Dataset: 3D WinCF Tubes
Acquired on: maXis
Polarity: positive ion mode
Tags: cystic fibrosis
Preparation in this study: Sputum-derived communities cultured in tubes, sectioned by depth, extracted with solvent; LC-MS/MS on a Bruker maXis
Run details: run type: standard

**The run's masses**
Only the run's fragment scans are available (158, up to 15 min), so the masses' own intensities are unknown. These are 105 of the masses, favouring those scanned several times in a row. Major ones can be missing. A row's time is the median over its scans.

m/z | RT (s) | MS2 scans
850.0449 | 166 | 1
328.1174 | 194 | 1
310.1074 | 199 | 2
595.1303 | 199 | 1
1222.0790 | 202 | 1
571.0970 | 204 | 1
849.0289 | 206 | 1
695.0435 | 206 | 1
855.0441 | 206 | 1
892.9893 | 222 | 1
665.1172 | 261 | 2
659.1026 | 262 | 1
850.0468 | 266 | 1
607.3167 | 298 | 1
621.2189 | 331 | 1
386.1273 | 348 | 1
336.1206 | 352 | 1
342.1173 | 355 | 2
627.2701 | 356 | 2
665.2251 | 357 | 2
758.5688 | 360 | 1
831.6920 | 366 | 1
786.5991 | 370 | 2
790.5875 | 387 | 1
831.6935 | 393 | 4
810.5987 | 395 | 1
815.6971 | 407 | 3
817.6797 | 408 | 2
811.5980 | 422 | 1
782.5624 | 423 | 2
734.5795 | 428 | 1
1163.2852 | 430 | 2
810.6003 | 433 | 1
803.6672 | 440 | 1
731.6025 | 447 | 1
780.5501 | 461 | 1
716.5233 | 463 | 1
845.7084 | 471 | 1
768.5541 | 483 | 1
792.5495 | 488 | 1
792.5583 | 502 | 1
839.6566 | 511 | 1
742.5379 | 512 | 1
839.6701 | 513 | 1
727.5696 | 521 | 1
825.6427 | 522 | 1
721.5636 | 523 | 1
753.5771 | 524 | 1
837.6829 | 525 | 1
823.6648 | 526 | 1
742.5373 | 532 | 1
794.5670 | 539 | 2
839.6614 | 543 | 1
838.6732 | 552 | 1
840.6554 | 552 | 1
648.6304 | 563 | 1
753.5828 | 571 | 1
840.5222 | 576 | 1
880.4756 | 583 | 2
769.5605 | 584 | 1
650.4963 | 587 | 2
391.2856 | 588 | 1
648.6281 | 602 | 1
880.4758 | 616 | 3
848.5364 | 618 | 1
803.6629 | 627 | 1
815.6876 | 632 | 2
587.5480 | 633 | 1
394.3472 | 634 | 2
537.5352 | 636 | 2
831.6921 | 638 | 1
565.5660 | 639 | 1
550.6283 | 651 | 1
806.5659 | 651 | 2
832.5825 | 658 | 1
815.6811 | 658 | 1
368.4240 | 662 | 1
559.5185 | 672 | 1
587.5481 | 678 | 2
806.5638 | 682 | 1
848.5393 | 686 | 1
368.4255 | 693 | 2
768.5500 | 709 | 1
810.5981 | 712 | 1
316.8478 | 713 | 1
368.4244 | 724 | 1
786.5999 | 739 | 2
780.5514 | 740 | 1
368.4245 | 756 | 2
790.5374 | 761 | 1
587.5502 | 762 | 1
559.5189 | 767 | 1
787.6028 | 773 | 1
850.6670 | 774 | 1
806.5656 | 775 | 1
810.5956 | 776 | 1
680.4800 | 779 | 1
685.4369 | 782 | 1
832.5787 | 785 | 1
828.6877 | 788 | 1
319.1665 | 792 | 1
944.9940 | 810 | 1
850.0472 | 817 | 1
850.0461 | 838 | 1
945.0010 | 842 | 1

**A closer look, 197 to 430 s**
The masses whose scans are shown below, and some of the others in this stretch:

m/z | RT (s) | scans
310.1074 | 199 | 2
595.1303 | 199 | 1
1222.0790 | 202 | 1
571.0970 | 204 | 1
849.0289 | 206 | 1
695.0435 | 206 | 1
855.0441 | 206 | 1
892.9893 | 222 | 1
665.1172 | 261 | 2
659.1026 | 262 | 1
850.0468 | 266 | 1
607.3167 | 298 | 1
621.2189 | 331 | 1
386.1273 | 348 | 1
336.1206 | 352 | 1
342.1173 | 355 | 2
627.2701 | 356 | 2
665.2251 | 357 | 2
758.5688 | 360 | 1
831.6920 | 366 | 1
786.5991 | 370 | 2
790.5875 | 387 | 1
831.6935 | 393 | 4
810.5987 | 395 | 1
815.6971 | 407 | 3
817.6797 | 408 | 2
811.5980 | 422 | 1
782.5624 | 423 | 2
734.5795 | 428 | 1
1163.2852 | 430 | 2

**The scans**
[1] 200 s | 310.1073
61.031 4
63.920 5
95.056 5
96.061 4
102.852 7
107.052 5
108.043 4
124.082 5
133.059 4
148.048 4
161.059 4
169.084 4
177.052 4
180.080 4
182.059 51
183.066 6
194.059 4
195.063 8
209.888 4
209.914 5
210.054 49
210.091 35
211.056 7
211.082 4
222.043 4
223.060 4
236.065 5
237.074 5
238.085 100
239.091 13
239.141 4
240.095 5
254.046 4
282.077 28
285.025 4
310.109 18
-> Ion formula probably C18H16NO4+. (p = 0.58).
Assigned peaks:
161.059 C10H9O2+ loss of C8H7NO2
180.080 C13H10N+ loss of C5H6O4
182.059 C12H8NO+ loss of C6H8O3
194.059 C13H8NO+ loss of C5H8O3
210.054 C13H8NO2+ loss of C5H8O2
210.091 C14H12NO+ loss of C4H4O3
238.085 C15H12NO2+ loss of C3H4O2
254.046 C14H8NO4+ loss of C4H8
282.077 C16H12NO4+ loss of C2H4
310.109 C18H16NO4+ precursor

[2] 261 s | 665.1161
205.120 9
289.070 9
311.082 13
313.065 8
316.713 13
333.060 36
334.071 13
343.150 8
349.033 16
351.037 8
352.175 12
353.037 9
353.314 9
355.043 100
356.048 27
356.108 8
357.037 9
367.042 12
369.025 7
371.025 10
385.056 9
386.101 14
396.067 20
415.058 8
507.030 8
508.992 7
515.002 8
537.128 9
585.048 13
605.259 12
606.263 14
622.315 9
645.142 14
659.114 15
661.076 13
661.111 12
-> Ranked ion formulas (unconfirmed): C32H25O16+ 0.19. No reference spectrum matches.

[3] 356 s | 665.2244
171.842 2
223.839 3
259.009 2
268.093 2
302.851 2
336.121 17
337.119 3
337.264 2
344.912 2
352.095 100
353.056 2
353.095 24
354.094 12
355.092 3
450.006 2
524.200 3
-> Ion formula probably C36H38KN2O8+. This ion alone may not settle the call. (p = 0.90)

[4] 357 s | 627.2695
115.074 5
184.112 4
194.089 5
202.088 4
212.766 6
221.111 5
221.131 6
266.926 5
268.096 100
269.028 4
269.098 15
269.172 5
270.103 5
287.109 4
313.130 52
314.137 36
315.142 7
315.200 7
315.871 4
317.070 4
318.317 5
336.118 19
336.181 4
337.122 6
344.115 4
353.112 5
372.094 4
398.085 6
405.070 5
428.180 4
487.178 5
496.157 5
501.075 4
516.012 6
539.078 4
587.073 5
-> Ion formula C36H39N2O8+; adduct and structure open. This scan alone may not settle the call. (p = 0.97).
Assigned peaks:
115.074 C6H11O2+
184.112 C13H14N+
221.111 C8H17N2O5+
221.131 C17H17+
268.096 C16H14NO3+
287.109 C13H19O7+
314.137 C18H20NO4+
336.181 C18H26NO5+
353.112 C19H17N2O5+
398.085 C20H16NO8+
405.070 C21H13N2O7+

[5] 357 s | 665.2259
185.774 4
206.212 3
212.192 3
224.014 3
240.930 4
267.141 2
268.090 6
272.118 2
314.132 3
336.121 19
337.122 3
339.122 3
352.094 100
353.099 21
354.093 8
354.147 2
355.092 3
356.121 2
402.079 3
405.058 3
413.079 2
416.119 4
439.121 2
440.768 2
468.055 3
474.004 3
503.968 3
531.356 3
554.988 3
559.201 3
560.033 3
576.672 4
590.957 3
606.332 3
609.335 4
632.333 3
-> Ion formula probably C36H38KN2O8+. This ion alone may not settle the call. (p = 0.88)

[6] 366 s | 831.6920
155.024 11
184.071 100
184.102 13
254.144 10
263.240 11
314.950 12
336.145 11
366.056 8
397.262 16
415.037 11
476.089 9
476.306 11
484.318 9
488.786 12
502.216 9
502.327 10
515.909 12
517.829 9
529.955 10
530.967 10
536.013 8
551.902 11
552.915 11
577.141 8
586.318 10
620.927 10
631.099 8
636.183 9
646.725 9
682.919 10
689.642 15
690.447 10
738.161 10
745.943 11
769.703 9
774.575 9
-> A weak lead: SM 42:0;O4, C47H97N2O8P, [M+H-H2O]+. This scan alone may not settle the call. (p = 0.67).
Assigned peaks:
646.725 C45H92N+ loss of C2H4NO7P

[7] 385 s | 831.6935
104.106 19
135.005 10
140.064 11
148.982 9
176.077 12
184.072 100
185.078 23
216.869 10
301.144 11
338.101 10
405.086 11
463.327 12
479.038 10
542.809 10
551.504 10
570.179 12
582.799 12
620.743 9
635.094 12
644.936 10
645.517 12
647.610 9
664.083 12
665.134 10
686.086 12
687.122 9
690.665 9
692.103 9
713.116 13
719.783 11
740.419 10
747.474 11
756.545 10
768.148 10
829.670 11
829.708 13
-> Ion formula probably C47H96N2O7P+.

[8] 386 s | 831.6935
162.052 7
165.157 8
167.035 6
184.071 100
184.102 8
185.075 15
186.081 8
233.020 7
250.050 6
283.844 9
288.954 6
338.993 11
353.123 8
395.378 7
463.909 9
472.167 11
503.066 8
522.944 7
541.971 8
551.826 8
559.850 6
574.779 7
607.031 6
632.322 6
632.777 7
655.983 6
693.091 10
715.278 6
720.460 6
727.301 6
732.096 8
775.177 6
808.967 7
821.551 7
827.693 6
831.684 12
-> Likely the lipid SM 42:0;O4 (C47H97N2O8P, [M+H-H2O]+). (p = 0.74).
Assigned peaks:
167.035 C8H7O4+
831.684 C47H96N2O7P+ precursor

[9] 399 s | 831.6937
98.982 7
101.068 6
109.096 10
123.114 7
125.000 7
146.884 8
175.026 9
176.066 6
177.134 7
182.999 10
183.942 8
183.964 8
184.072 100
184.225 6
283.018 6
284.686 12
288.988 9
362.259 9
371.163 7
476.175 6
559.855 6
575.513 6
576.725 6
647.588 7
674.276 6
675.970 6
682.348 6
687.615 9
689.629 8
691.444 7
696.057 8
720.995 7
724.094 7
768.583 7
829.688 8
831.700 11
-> Likely the lipid SM 42:1;O3 (C47H95N2O7P, [M+H]+). (p = 0.74).
Assigned peaks:
125.000 C2H6O4P+
175.026 C5H8N2O3P+
183.964 C2H3NO7P+
575.513 C34H72O4P+
831.700 C47H96N2O7P+ precursor

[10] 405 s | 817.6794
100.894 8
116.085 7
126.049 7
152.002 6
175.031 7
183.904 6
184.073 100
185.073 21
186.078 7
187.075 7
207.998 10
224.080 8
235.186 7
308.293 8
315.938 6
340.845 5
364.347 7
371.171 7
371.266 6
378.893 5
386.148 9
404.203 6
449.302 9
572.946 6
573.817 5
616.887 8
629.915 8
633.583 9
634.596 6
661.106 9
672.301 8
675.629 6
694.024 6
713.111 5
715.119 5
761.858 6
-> Likely the lipid PC O-38:2 (C46H90NO7P, [M+NH4]+). (p = 0.74).
Assigned peaks:
207.998 C5H7NO6P+
308.293 C20H38NO+
633.583 C41H77O4+

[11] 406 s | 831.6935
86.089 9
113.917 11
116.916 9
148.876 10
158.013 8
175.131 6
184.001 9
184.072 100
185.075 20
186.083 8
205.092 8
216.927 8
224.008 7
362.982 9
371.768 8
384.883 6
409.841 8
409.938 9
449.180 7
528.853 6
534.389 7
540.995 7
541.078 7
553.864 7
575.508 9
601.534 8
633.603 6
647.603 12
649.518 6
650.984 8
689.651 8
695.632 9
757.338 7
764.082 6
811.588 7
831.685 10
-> A weak lead: SM 42:1;O3, C47H95N2O7P, [M+H]+. (p = 0.64).
Assigned peaks:
175.131 C9H19O3+
534.389 C28H57NO6P+
649.518 C36H74O7P+ loss of C11H22N2
831.685 C47H96N2O7P+ precursor

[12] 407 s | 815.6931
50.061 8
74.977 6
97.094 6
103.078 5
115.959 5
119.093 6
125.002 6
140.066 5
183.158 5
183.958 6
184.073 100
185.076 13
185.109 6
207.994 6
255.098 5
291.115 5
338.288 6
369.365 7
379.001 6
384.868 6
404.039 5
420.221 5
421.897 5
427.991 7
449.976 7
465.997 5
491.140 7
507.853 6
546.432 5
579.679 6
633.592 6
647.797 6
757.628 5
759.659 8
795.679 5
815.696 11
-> Likely the lipid SM 42:1;O2 (C47H95N2O6P, [M+H]+). (p = 0.74).
Assigned peaks:
759.659 C45H92O6P+ loss of C2H4N2
815.696 C47H96N2O6P+ precursor

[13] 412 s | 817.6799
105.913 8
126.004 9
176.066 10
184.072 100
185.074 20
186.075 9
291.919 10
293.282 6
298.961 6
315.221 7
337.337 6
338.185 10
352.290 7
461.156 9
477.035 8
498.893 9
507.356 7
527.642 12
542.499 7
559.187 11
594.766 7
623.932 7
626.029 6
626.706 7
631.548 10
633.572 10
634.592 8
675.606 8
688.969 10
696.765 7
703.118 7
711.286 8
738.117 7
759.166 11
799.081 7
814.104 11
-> Likely the lipid PC O-38:2 (C46H90NO7P, [M+NH4]+). (p = 0.74).
Assigned peaks:
293.282 C20H37O+
338.185 C18H29NO3P+
507.356 C25H52N2O6P+

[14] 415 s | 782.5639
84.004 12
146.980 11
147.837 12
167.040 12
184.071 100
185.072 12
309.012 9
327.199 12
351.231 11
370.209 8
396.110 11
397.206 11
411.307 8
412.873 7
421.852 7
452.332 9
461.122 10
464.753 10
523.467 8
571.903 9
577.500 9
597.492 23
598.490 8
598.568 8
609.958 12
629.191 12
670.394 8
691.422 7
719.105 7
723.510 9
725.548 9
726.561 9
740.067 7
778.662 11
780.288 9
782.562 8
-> Ion formula probably C44H81NO8P+. This scan alone may not settle the call.

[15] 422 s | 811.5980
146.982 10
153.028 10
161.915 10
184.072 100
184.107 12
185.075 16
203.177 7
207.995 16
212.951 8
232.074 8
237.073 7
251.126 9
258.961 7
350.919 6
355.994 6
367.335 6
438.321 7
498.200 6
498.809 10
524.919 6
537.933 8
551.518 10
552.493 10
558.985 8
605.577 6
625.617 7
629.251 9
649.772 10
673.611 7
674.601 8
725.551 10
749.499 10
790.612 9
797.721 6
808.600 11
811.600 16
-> Ion formula probably C45H84N2O8P+.
Assigned peaks:
153.028 C6H5N2O3+
203.177 C15H23+
237.073 C12H13O5+
251.126 C14H19O4+
367.335 C27H43+
438.321 C25H44NO5+
551.518 C39H67O+
811.600 C45H84N2O8P+ precursor

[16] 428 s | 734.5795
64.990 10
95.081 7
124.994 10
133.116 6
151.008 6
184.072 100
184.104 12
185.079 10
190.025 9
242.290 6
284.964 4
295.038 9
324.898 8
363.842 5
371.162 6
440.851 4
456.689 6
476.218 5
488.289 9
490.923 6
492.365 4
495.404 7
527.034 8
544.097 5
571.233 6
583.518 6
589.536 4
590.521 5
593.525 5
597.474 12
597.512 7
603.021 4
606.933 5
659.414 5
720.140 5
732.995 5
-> A weak lead: SM 34:2;O3, C39H77N2O7P, [M+NH4]+. (p = 0.57).
Assigned peaks:
597.512 C35H70N2O3P+ loss of C4H11NO4

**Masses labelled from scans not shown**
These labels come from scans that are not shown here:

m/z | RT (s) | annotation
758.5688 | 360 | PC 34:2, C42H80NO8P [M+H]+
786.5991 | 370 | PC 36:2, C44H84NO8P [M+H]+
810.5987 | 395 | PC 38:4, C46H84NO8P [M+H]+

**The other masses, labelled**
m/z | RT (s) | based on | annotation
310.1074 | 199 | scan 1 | tentatively C18H16NO4+
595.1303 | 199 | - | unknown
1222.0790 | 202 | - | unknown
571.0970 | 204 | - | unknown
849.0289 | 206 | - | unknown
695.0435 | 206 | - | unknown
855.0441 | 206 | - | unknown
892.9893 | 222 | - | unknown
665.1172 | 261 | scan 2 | unknown
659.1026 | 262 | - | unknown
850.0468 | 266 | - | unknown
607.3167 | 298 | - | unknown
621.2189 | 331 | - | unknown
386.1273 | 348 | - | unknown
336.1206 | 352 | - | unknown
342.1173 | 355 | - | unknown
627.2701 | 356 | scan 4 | probably C36H39N2O8+
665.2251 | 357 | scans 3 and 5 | tentatively C36H38KN2O8+
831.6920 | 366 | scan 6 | tentatively SM 42:0;O4, C47H97N2O8P [M+H-H2O]+
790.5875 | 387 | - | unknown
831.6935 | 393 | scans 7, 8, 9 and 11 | likely SM 42:0;O4, C47H97N2O8P [M+H-H2O]+
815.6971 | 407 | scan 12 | likely SM 42:1;O2, C47H95N2O6P [M+H]+
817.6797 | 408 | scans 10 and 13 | likely PC O-38:2, C46H90NO7P [M+NH4]+
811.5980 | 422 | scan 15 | tentatively C45H84N2O8P+
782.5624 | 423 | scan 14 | tentatively C44H81NO8P+
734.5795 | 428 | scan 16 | tentatively SM 34:2;O3, C39H77N2O7P [M+NH4]+
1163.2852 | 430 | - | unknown